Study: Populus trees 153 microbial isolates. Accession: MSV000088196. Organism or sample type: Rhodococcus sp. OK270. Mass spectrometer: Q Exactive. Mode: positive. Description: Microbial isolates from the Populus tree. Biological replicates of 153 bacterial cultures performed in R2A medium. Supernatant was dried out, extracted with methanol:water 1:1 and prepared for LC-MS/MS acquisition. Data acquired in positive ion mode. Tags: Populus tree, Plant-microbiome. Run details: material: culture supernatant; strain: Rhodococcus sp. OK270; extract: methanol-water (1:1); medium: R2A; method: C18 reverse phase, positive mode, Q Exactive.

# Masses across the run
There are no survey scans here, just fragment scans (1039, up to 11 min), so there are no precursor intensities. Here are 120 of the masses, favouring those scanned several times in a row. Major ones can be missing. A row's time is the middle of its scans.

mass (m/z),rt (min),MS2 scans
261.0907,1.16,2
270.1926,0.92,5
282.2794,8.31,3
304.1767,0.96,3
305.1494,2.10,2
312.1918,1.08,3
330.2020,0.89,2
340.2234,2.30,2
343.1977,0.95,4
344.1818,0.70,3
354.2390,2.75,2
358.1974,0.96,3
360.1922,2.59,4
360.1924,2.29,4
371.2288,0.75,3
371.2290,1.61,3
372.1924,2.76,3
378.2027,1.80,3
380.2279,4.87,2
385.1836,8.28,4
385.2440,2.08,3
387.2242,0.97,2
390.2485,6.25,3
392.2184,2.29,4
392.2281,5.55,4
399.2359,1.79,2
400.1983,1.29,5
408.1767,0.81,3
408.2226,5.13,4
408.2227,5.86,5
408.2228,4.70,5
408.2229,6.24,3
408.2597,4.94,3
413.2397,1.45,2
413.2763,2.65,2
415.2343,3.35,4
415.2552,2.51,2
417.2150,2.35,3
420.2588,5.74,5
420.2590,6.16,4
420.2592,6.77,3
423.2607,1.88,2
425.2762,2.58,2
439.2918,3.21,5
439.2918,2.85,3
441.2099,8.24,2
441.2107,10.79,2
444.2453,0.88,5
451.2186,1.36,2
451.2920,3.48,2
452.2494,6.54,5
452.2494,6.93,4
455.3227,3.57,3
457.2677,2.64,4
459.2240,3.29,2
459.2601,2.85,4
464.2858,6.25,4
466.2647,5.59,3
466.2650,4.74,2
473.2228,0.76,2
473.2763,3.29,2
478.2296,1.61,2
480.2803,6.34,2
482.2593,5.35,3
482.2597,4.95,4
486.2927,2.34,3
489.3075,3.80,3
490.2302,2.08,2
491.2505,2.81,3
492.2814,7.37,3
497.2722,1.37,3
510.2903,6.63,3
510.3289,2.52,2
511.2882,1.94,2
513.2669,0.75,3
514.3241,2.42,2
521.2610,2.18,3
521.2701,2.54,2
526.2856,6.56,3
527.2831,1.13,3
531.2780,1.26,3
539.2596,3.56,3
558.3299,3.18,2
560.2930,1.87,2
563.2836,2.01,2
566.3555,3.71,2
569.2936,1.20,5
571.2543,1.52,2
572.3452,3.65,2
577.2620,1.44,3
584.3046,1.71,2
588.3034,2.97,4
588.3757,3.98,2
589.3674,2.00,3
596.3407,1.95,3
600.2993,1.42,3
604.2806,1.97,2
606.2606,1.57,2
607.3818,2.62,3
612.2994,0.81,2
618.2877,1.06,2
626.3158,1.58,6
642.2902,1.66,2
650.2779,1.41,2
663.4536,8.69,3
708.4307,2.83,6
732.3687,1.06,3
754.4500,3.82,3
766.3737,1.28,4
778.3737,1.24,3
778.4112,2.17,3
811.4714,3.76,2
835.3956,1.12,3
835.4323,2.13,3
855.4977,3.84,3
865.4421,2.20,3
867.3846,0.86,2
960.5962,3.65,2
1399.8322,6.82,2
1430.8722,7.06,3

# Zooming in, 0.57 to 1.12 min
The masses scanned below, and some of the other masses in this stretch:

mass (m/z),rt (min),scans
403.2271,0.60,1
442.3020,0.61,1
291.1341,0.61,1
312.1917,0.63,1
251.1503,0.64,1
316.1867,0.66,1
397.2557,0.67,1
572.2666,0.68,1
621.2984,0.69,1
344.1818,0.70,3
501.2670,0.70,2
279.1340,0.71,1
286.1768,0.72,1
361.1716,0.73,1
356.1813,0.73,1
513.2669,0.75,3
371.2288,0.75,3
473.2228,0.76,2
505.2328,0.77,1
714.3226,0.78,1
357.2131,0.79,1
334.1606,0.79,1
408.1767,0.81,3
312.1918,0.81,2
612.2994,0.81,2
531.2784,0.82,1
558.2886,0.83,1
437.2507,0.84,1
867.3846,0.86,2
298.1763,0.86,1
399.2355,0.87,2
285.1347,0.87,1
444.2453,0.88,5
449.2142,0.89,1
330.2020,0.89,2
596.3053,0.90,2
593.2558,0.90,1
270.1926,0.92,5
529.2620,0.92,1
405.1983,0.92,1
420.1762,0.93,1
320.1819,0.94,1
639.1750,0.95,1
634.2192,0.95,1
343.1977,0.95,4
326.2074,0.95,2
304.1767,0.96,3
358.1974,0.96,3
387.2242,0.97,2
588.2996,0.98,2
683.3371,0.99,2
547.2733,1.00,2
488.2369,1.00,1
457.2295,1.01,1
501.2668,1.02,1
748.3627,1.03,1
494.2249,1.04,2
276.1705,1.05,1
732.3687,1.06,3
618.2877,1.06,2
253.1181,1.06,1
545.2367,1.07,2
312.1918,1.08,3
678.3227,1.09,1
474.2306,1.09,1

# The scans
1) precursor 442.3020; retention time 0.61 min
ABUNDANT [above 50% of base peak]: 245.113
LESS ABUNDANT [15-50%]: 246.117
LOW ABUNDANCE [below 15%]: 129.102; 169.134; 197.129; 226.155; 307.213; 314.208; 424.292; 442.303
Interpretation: Formula candidates: C21H40N5O5+, score 0.79. The first would be C21H39N5O5 as [M+H]+. If C21H40N5O5+: assigned ions: 424.292 C21H38N5O4+, 314.208 C15H28N3O4+, 307.213 C16H27N4O2+, 245.113 C10H17N2O5+, 226.155 C11H20N3O2+, 197.129 C10H17N2O2+, 169.134 C9H17N2O+.

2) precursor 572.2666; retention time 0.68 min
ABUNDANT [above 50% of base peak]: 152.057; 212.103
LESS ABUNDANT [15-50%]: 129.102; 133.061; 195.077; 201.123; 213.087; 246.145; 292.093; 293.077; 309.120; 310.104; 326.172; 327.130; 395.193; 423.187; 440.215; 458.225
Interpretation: Ion C23H38N7O10+, likely [M+H]+ of C23H37N7O10; structure open.
Assigned peaks:
  133.061: C4H9N2O3+
  152.057: C5H6N5O+
  195.077: C9H11N2O3+
  201.123: C9H17N2O3+
  212.103: C9H14N3O3+
  213.087: C9H13N2O4+
  246.145: C10H20N3O4+
  292.093: C13H14N3O5+
  309.120: C13H17N4O5+
  310.104: C13H16N3O6+
  326.172: C15H24N3O5+
  423.187: C19H27N4O7+
  440.215: C19H30N5O7+
  458.225: C19H32N5O8+

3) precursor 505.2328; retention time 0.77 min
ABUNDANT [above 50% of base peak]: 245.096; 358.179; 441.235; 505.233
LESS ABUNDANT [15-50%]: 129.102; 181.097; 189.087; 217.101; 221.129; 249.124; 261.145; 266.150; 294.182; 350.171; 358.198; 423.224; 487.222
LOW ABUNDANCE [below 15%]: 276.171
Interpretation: Ion C21H37N4O8S+, likely [M+H]+ of C21H36N4O8S; structure open. Likely class: Polypeptides.
Assigned peaks:
  181.097: C9H13N2O2+
  189.087: C7H13N2O4+
  221.129: C12H17N2O2+
  249.124: C13H17N2O3+
  261.145: C11H21N2O5+
  266.150: C13H20N3O3+
  276.171: C15H22N3O2+
  294.182: C15H24N3O3+
  350.171: C17H24N3O5+
  358.179: C16H28N3O4S+
  358.198: C16H28N3O6+
  423.224: C20H31N4O6+
  441.235: C20H33N4O7+ (loss of CH4OS)
  487.222: C21H35N4O7S+ (loss of H2O)
  505.233: C21H37N4O8S+ precursor

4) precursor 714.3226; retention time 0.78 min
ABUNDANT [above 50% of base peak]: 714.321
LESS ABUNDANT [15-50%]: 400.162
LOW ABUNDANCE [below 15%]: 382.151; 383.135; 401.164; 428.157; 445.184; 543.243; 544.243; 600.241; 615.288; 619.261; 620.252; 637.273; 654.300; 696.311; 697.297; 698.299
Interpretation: Ion formula probably C35H45N7NaO8+.
Assigned peaks:
  383.135: C19H19N4O5+
  543.243: C25H36N4NaO8+
  600.241: C30H35N5NaO7+
  637.273: C33H38N6NaO6+ (loss of C2H7NO2)
  654.300: C33H41N7NaO6+ (loss of C2H4O2)
  696.311: C35H43N7NaO7+ (loss of H2O)
  697.297: C35H42N6NaO8+ (loss of NH3)
  714.321: C35H45N7NaO8+ precursor

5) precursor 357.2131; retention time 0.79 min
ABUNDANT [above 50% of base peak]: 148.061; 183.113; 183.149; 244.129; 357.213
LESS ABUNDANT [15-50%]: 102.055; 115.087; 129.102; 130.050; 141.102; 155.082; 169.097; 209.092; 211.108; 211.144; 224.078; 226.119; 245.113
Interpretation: Ion formula C16H29N4O5+; adduct and structure open.
Assigned peaks:
  102.055: C4H8NO2+
  115.087: C5H11N2O+
  130.050: C5H8NO3+
  141.102: C7H13N2O+
  148.061: C5H10NO4+
  155.082: C7H11N2O2+
  169.097: C8H13N2O2+
  183.113: C9H15N2O2+
  183.149: C10H19N2O+
  209.092: C10H13N2O3+
  211.108: C10H15N2O3+
  211.144: C11H19N2O2+
  226.119: C10H16N3O3+
  244.129: C10H18N3O4+
  245.113: C10H17N2O5+
  357.213: C16H29N4O5+ precursor

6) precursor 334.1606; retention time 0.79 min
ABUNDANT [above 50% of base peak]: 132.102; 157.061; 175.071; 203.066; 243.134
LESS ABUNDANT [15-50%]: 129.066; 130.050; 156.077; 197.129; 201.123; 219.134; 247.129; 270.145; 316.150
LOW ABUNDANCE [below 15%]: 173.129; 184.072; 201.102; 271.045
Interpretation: Ion C13H24N3O7+, likely [M+H]+ of C13H23N3O7; structure open.
Assigned peaks:
  129.066: C5H9N2O2+
  130.050: C5H8NO3+
  132.102: C6H14NO2+
  156.077: C6H10N3O2+
  157.061: C6H9N2O3+
  173.129: C8H17N2O2+
  175.071: C6H11N2O4+
  184.072: C7H10N3O3+
  197.129: C10H17N2O2+
  201.102: C12H13N2O+
  201.123: C9H17N2O3+
  203.066: C7H11N2O5+
  219.134: C9H19N2O4+
  243.134: C11H19N2O4+ (loss of C2H5NO3)
  247.129: C10H19N2O5+ (loss of C3H5NO2)
  270.145: C12H20N3O4+ (loss of CH2O2 + H2O)
  316.150: C13H22N3O6+ (loss of H2O)

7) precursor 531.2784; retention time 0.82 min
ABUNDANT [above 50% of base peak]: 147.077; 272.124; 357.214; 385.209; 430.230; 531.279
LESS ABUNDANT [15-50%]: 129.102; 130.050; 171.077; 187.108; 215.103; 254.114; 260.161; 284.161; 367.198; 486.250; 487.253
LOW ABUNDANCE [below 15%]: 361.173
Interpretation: Ion C22H39N6O9+, likely [M+H]+ of C22H38N6O9; structure open.
Assigned peaks:
  130.050: C5H8NO3+
  147.077: C5H11N2O3+
  171.077: C7H11N2O3+
  187.108: C8H15N2O3+
  215.103: C9H15N2O4+
  254.114: C11H16N3O4+
  260.161: C11H22N3O4+
  272.124: C11H18N3O5+
  284.161: C13H22N3O4+
  361.173: C14H25N4O7+
  385.209: C17H29N4O6+
  430.230: C18H32N5O7+
  531.279: C22H39N6O9+ precursor

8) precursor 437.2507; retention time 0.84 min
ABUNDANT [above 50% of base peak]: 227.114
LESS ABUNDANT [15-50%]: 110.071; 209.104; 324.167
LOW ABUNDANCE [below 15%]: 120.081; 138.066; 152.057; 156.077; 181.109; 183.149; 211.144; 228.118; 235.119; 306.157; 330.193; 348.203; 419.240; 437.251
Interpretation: Ion C20H33N6O5+, likely [M+H]+ of C20H32N6O5; structure open. Likely class: Polypeptides.
Assigned peaks:
  110.071: C5H8N3+
  138.066: C6H8N3O+
  152.057: C5H6N5O+
  156.077: C6H10N3O2+
  183.149: C10H19N2O+
  209.104: C9H13N4O2+
  211.144: C11H19N2O2+
  227.114: C9H15N4O3+
  235.119: C11H15N4O2+
  306.157: C14H20N5O3+
  324.167: C14H22N5O4+
  330.193: C17H24N5O2+
  348.203: C17H26N5O3+ (loss of C3H7NO2)
  419.240: C20H31N6O4+ (loss of H2O)
  437.251: C20H33N6O5+ precursor

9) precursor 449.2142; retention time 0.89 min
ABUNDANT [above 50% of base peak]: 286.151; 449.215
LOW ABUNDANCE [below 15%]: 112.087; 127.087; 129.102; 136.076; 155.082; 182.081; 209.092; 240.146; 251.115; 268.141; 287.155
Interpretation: Ion C20H29N6O6+, likely [M+H]+ of C20H28N6O6; structure open.
Assigned peaks:
  127.087: C6H11N2O+
  136.076: C8H10NO+
  155.082: C7H11N2O2+
  182.081: C9H12NO3+
  209.092: C10H13N2O3+
  240.146: C10H18N5O2+
  251.115: C11H15N4O3+
  268.141: C11H18N5O3+
  286.151: C11H20N5O4+
  449.215: C20H29N6O6+ precursor

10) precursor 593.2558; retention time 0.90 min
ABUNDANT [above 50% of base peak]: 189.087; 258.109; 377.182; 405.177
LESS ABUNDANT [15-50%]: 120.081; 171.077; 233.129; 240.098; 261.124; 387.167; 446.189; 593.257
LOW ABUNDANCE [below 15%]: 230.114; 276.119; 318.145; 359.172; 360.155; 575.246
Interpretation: Ion C26H37N6O10+, likely [M+H]+ of C26H36N6O10; structure open. Likely class: Polypeptides.
Assigned peaks:
  120.081: C8H10N+
  171.077: C7H11N2O3+
  189.087: C7H13N2O4+
  230.114: C9H16N3O4+
  233.129: C13H17N2O2+
  240.098: C10H14N3O4+
  258.109: C10H16N3O5+
  261.124: C14H17N2O3+
  276.119: C10H18N3O6+
  318.145: C16H20N3O4+
  359.172: C18H23N4O4+
  360.155: C18H22N3O5+
  446.189: C17H28N5O9+
  575.246: C26H35N6O9+ (loss of H2O)
  593.257: C26H37N6O10+ precursor

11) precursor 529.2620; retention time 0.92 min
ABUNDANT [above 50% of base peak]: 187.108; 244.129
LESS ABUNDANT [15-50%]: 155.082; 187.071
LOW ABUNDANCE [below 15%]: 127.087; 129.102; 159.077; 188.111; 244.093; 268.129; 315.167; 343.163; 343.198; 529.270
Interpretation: Ion C22H37N6O9+, likely [M+H]+ of C22H36N6O9; structure open. Likely class: Polypeptides.
Assigned peaks:
  127.087: C6H11N2O+
  155.082: C7H11N2O2+
  187.071: C7H11N2O4+
  187.108: C8H15N2O3+
  244.093: C9H14N3O5+
  244.129: C10H18N3O4+
Candidates for C22H36N6O9 [M+H]+, with the chance of each:
  CC(NC(=O)C1CCCN1C(=O)CNC(=O)C(NC(=O)C(CCC(=O)O)NC(=O)CN)C(C)C)C(=O)O (in silico) 14%
  other 86%

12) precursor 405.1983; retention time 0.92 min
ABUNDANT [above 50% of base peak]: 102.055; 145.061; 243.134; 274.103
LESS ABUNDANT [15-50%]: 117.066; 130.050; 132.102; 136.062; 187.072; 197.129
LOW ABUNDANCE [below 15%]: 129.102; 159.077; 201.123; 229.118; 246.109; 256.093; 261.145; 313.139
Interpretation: Ion C16H29N4O8+, likely [M+H]+ of C16H28N4O8; structure open.
Assigned peaks:
  102.055: C4H8NO2+
  117.066: C4H9N2O2+
  130.050: C5H8NO3+
  132.102: C6H14NO2+
  145.061: C5H9N2O3+
  159.077: C6H11N2O3+
  187.072: C7H11N2O4+
  197.129: C10H17N2O2+
  201.123: C9H17N2O3+
  229.118: C10H17N2O4+
  243.134: C11H19N2O4+
  246.109: C9H16N3O5+
  256.093: C10H14N3O5+
  261.145: C11H21N2O5+
  274.103: C10H16N3O6+
  313.139: C14H21N2O6+ (loss of C2H8N2O2)

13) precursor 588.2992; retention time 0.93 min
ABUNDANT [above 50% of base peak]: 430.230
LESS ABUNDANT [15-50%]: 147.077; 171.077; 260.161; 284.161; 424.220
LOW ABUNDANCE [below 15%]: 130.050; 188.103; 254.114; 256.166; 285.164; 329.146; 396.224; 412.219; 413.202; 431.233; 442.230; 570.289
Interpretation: Ion C24H42N7O10+, likely [M+H]+ of C24H41N7O10; structure open. Likely class: Carboxylic acids and derivatives.
Assigned peaks:
  147.077: C5H11N2O3+
  171.077: C7H11N2O3+
  188.103: C7H14N3O3+
  254.114: C11H16N3O4+
  256.166: C12H22N3O3+
  260.161: C11H22N3O4+
  284.161: C13H22N3O4+
  430.230: C18H32N5O7+
  442.230: C19H32N5O7+
  570.289: C24H40N7O9+ (loss of H2O)

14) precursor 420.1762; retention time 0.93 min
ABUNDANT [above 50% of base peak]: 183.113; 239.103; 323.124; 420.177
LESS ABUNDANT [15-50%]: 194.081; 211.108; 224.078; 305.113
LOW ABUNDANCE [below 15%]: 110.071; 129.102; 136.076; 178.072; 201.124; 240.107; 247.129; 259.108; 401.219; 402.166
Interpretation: Ion C20H26N3O7+, likely [M+H]+ of C20H25N3O7; structure open.
Assigned peaks:
  110.071: C5H8N3+
  136.076: C8H10NO+
  183.113: C9H15N2O2+
  194.081: C10H12NO3+
  201.124: C9H17N2O3+
  211.108: C10H15N2O3+
  239.103: C11H15N2O4+
  247.129: C10H19N2O5+
  259.108: C14H15N2O3+
  305.113: C15H17N2O5+
  323.124: C15H19N2O6+ (loss of C5H7NO)
  402.166: C20H24N3O6+ (loss of H2O)
  420.177: C20H26N3O7+ precursor

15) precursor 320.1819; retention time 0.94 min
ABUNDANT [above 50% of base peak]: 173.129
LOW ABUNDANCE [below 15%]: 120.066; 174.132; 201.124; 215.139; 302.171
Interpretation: Ion C13H26N3O6+, likely [M+H]+ of C13H25N3O6; structure open.
Assigned peaks:
  173.129: C8H17N2O2+
  201.124: C9H17N2O3+
  215.139: C10H19N2O3+
  302.171: C13H24N3O5+ (loss of H2O)
Candidates for C13H25N3O6 [M+H]+, with the chance of each:
  Ser-Leu-Thr, CC(C)CC(NC(=O)C(N)CO)C(=O)NC(C(=O)O)C(C)O 6%
  Ser-Ile-Thr, CCC(C)C(NC(=O)C(N)CO)C(=O)NC(C(=O)O)C(C)O 4%
  other 90%

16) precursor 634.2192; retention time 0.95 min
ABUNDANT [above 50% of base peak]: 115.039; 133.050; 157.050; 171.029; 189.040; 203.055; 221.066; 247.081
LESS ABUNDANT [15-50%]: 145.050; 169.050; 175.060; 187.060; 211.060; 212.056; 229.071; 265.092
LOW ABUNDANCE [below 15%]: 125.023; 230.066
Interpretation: Ion C23H40NO19+, likely [M+NH4]+ of C23H36O19; structure open.
Assigned peaks:
  115.039: C5H7O3+
  125.023: C6H5O3+
  133.050: C5H9O4+
  145.050: C6H9O4+
  157.050: C7H9O4+
  169.050: C8H9O4+
  171.029: C7H7O5+
  175.060: C7H11O5+
  187.060: C8H11O5+
  189.040: C7H9O6+
  203.055: C8H11O6+
  211.060: C10H11O5+
  212.056: C9H10NO5+
  221.066: C8H13O7+
  229.071: C10H13O6+
  230.066: C9H12NO6+
  247.081: C10H15O7+
  265.092: C10H17O8+

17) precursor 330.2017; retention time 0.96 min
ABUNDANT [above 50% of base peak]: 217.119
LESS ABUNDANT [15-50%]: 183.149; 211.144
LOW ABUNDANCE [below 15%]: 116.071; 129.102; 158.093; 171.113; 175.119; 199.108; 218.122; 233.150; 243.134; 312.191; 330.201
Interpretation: Ion C15H28N3O5+, likely [M+H]+ of C15H27N3O5; structure open. Likely class: Carboxylic acids and derivatives.
Assigned peaks:
  116.071: C5H10NO2+
  171.113: C8H15N2O2+
  183.149: C10H19N2O+
  199.108: C9H15N2O3+
  211.144: C11H19N2O2+
  217.119: C9H17N2O4+
  233.150: C10H21N2O4+ (loss of C5H7NO)
  243.134: C11H19N2O4+ (loss of C4H9NO)
  312.191: C15H26N3O4+ (loss of H2O)
  330.201: C15H28N3O5+ precursor
Candidates for C15H27N3O5 [M+H]+, with the chance of each:
  Ile-Pro-Thr, CCC(C)C(N)C(=O)N1CCCC1C(=O)NC(C(=O)O)C(C)O 24%
  Leu-Pro-Thr, CC(C)CC(N)C(=O)N1CCCC1C(=O)NC(C(=O)O)C(C)O 8%
  other 68%

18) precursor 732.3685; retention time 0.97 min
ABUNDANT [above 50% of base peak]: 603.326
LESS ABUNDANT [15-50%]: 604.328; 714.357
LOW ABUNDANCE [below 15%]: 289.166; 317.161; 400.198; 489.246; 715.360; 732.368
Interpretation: Neutral losses: H2O to 714.357, C5H7NO3 to 603.326.

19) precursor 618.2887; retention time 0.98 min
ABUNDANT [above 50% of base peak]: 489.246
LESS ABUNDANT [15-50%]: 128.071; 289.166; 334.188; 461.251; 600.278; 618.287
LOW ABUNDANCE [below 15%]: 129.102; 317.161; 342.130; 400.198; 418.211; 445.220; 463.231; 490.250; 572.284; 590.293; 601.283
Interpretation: Ion C28H40N7O9+, likely [M+H]+ of C28H39N7O9; structure open.
Assigned peaks:
  128.071: C6H10NO2+
  289.166: C15H21N4O2+
  334.188: C16H24N5O3+
  463.231: C21H31N6O6+
  489.246: C23H33N6O6+
  572.284: C27H38N7O7+ (loss of CH2O2)
  590.293: C27H40N7O8+ (loss of CO)
  600.278: C28H38N7O8+ (loss of H2O)
  618.287: C28H40N7O9+ precursor

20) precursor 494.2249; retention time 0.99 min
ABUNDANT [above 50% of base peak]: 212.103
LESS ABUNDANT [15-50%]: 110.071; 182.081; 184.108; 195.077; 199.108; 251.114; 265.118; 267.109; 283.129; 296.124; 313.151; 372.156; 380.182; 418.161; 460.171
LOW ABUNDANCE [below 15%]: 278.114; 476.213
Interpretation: Ion C22H32N5O8+, likely [M+H]+ of C22H31N5O8; structure open.
Assigned peaks:
  110.071: C5H8N3+
  182.081: C9H12NO3+
  184.108: C8H14N3O2+
  195.077: C9H11N2O3+
  199.108: C9H15N2O3+
  212.103: C9H14N3O3+
  251.114: C11H15N4O3+
  265.118: C13H17N2O4+
  267.109: C11H15N4O4+
  278.114: C13H16N3O4+
  283.129: C13H19N2O5+
  296.124: C13H18N3O5+
  313.151: C13H21N4O5+
  372.156: C19H22N3O5+
  380.182: C18H26N3O6+
  418.161: C20H24N3O7+ (loss of C2H8N2O)
  476.213: C22H30N5O7+ (loss of H2O)
Candidates for C22H31N5O8 [M+H]+, with the chance of each:
  CC(O)C(NC(=O)C1CCCN1C(=O)C(N)CC(N)=O)C(=O)NC(Cc1ccc(O)cc1)C(=O)O (in silico) 13%
  other 87%

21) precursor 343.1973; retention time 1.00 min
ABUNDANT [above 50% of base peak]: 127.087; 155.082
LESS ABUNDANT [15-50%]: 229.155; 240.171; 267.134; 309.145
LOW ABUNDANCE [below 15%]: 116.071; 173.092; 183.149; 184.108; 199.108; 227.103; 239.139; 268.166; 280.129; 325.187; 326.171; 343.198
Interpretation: Ion C15H27N4O5+, likely [M+H]+ of C15H26N4O5; structure open. Likely class: Polypeptides.
Assigned peaks:
  116.071: C5H10NO2+
  127.087: C6H11N2O+
  155.082: C7H11N2O2+
  173.092: C7H13N2O3+
  183.149: C10H19N2O+
  184.108: C8H14N3O2+
  199.108: C9H15N2O3+
  227.103: C10H15N2O4+
  229.155: C11H21N2O3+
  239.139: C12H19N2O3+
  240.171: C12H22N3O2+
  267.134: C13H19N2O4+ (loss of C2H8N2O)
  268.166: C13H22N3O3+ (loss of C2H5NO2)
  280.129: C13H18N3O4+
  325.187: C15H25N4O4+ (loss of H2O)
  326.171: C15H24N3O5+ (loss of NH3)
  343.198: C15H27N4O5+ precursor

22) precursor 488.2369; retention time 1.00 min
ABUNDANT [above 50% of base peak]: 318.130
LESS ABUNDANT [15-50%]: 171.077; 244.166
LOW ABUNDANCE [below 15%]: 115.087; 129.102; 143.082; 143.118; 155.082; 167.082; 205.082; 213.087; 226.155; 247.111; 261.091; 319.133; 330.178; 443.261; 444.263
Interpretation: Ion C20H34N5O9+, likely [M+H]+ of C20H33N5O9; structure open.
Assigned peaks:
  115.087: C5H11N2O+
  143.082: C6H11N2O2+
  143.118: C7H15N2O+
  155.082: C7H11N2O2+
  167.082: C8H11N2O2+
  171.077: C7H11N2O3+
  205.082: C7H13N2O5+
  213.087: C9H13N2O4+
  226.155: C11H20N3O2+
  244.166: C11H22N3O3+
  318.130: C12H20N3O7+
  330.178: C13H24N5O5+

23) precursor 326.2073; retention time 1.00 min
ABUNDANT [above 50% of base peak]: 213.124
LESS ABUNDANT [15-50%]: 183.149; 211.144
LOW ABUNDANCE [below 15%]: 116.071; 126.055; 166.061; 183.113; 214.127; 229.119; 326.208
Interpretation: Ion formula C16H28N3O4+; adduct and structure open. Likely class: Polypeptides.
Assigned peaks:
  116.071: C5H10NO2+
  166.061: C7H8N3O2+
  183.113: C9H15N2O2+
  183.149: C10H19N2O+
  211.144: C11H19N2O2+
  213.124: C10H17N2O3+
  229.119: C10H17N2O4+ (loss of C6H11N)
  326.208: C16H28N3O4+ precursor

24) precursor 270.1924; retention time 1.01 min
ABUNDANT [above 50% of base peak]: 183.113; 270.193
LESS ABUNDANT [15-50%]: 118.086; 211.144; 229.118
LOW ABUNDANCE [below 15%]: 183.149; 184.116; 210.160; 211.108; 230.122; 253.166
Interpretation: Ion C12H24N5O2+, likely [M+H]+ of C12H23N5O2; structure open. Likely class: Carboxylic acids and derivatives.
Assigned peaks:
  118.086: C5H12NO2+
  183.113: C9H15N2O2+ (loss of C3H9N3)
  183.149: C10H19N2O+ (loss of C2H5N3O)
  210.160: C11H20N3O+ (loss of CH4N2O)
  211.144: C11H19N2O2+ (loss of CH5N3)
  253.166: C12H21N4O2+ (loss of NH3)
  270.193: C12H24N5O2+ precursor
Candidates for C12H23N5O2 [M+H]+, with the chance of each:
  cyclo(L-Leu-Arg), CC(C)CC1NC(=O)C(CCCNC(=N)N)NC1=O 50%
  CCC(C)C1NC(=O)C(CCCNC(=N)N)NC1=O (in silico) 6%
  other 44%

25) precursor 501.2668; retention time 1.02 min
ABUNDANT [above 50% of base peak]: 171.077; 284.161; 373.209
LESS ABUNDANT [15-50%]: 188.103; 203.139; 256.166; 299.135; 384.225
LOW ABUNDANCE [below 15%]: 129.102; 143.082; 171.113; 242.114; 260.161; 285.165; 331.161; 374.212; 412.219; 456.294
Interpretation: Ion C21H37N6O8+, likely [M+H]+ of C21H36N6O8; structure open.
Assigned peaks:
  143.082: C6H11N2O2+
  171.077: C7H11N2O3+
  171.113: C8H15N2O2+
  188.103: C7H14N3O3+
  203.139: C9H19N2O3+
  242.114: C10H16N3O4+
  256.166: C12H22N3O3+
  284.161: C13H22N3O4+
  299.135: C12H19N4O5+
  331.161: C13H23N4O6+
  373.209: C16H29N4O6+
  384.225: C17H30N5O5+
  412.219: C18H30N5O6+ (loss of C3H7NO2)

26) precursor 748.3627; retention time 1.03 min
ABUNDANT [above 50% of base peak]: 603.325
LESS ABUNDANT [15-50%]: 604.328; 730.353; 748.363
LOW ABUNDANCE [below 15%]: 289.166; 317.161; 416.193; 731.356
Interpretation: Ion formula probably C33H50N9O11+. Another ion of the same compound would help confirm this.
Assigned peaks:
  289.166: C15H21N4O2+
  317.161: C16H21N4O3+
  730.353: C33H48N9O10+ (loss of H2O)
  748.363: C33H50N9O11+ precursor

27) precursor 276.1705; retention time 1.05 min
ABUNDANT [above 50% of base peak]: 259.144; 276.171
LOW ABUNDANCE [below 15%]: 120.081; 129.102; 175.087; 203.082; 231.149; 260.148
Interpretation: Ion C15H22N3O2+, likely [M+H]+ of C15H21N3O2; structure open. Likely class: Carboxylic acids and derivatives.
Assigned peaks:
  120.081: C8H10N+
  175.087: C10H11N2O+
  231.149: C14H19N2O+ (loss of CH3NO)
  259.144: C15H19N2O2+ (loss of NH3)
  276.171: C15H22N3O2+ precursor
Candidates for C15H21N3O2 [M+H]+, with the chance of each:
  3-(4-aminobutyl)-6-benzylpiperazine-2,5-dione, NCCCCC1NC(=O)C(Cc2ccccc2)NC1=O 39%
  other 61%

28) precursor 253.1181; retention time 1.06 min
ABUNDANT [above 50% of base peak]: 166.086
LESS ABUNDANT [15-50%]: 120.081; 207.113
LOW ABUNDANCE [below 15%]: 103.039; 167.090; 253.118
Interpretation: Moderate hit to Ser-phe, NC(CO)C(=O)NC(Cc1ccccc1)C(=O)O; C12H16N2O4 as [M+H]+. The formula is firmer than the structure. Class: Organic acids and derivatives > Carboxylic acids and derivatives.
Assigned peaks:
  120.081: C8H10N+
  166.086: C9H12NO2+ (loss of C3H5NO2)
  207.113: C11H15N2O2+ (loss of CH2O2)
  253.118: C12H17N2O4+ precursor

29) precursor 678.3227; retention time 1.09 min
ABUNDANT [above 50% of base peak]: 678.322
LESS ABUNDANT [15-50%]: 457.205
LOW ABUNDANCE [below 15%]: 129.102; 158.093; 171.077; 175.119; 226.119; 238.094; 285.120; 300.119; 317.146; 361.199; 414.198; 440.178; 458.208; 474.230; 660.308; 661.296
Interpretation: Neutral losses: NH3 to 661.296. Low-mass fragments fit 171.077 C7H11N2O3+, 158.093 C6H12N3O2+.

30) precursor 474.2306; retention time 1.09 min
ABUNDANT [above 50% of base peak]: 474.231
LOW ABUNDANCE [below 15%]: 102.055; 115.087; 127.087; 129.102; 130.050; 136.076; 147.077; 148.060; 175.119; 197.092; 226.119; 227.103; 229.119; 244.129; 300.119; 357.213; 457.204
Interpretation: Ion C18H32N7O8+, likely [M+H]+ of C18H31N7O8; structure open.
Assigned peaks:
  102.055: C4H8NO2+
  115.087: C5H11N2O+
  127.087: C6H11N2O+
  130.050: C5H8NO3+
  136.076: C8H10NO+
  147.077: C5H11N2O3+
  148.060: C5H10NO4+
  175.119: C6H15N4O2+
  197.092: C9H13N2O3+
  226.119: C10H16N3O3+
  227.103: C10H15N2O4+
  229.119: C10H17N2O4+
  244.129: C10H18N3O4+
  300.119: C12H18N3O6+
  357.213: C16H29N4O5+
  457.204: C18H29N6O8+ (loss of NH3)
  474.231: C18H32N7O8+ precursor

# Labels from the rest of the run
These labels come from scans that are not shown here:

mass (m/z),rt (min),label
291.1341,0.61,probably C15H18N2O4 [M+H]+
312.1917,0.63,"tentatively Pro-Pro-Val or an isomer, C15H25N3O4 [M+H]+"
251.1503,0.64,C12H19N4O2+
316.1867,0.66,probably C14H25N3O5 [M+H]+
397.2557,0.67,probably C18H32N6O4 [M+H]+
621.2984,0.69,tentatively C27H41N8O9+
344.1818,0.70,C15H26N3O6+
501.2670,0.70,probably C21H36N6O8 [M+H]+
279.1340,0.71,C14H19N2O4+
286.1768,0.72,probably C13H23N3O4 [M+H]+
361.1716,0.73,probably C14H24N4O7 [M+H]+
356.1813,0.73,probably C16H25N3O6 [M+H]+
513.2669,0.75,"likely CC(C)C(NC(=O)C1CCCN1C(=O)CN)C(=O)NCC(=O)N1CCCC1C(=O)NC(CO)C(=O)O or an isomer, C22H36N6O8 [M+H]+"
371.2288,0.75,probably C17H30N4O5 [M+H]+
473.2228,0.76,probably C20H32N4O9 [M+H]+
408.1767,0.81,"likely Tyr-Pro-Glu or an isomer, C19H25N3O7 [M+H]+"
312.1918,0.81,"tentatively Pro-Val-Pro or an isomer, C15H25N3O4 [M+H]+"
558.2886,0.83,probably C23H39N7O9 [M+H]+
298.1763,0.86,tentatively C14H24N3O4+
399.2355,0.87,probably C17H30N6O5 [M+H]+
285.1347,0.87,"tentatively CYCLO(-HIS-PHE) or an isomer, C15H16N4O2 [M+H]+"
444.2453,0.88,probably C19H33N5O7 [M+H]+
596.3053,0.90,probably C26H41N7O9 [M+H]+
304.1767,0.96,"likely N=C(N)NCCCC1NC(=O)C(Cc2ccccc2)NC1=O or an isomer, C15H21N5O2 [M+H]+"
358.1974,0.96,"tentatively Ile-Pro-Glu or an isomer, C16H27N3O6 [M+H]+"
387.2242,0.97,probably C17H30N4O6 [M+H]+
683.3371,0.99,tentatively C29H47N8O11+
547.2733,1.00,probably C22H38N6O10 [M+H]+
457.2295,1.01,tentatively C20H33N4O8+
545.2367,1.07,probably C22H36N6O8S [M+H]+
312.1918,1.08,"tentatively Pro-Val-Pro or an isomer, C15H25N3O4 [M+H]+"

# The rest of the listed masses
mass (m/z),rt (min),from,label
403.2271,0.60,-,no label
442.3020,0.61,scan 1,no label
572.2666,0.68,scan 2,probably C23H37N7O10 [M+H]+
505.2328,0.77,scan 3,probably C21H36N4O8S [M+H]+
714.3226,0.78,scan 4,tentatively C35H45N7NaO8+
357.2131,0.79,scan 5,C16H29N4O5+
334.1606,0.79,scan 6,probably C13H23N3O7 [M+H]+
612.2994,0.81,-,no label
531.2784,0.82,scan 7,probably C22H38N6O9 [M+H]+
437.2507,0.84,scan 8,probably C20H32N6O5 [M+H]+
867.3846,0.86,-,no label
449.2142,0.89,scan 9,probably C20H28N6O6 [M+H]+
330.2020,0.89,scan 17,probably C15H27N3O5 [M+H]+
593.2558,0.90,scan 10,probably C26H36N6O10 [M+H]+
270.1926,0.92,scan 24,probably C12H23N5O2 [M+H]+
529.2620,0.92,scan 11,probably C22H36N6O9 [M+H]+
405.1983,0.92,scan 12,probably C16H28N4O8 [M+H]+
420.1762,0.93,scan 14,probably C20H25N3O7 [M+H]+
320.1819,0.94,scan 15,probably C13H25N3O6 [M+H]+
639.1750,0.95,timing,probably [M+Na]+ of the molecule that gives 634.2192 (C23H36O19)
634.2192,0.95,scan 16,probably C23H36O19 [M+NH4]+
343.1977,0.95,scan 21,probably C15H26N4O5 [M+H]+
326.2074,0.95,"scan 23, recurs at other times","C16H28N3O4+ (perhaps background, or a peak's tail)"
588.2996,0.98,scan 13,probably C24H41N7O10 [M+H]+
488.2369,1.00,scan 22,probably C20H33N5O9 [M+H]+
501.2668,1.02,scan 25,probably C21H36N6O8 [M+H]+
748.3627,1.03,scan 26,tentatively C33H50N9O11+
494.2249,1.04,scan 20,probably C22H31N5O8 [M+H]+
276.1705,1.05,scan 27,probably C15H21N3O2 [M+H]+
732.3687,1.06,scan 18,no label
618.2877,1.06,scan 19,probably C28H39N7O9 [M+H]+
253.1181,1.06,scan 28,"tentatively Ser-phe or an isomer, C12H16N2O4 [M+H]+"
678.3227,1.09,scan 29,no label
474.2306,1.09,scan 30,probably C18H31N7O8 [M+H]+

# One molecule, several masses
- At 0.95 min, 2 masses probably come from one molecule, C23H36O19: 634.2192 [M+NH4]+ and 639.1750 [M+Na]+.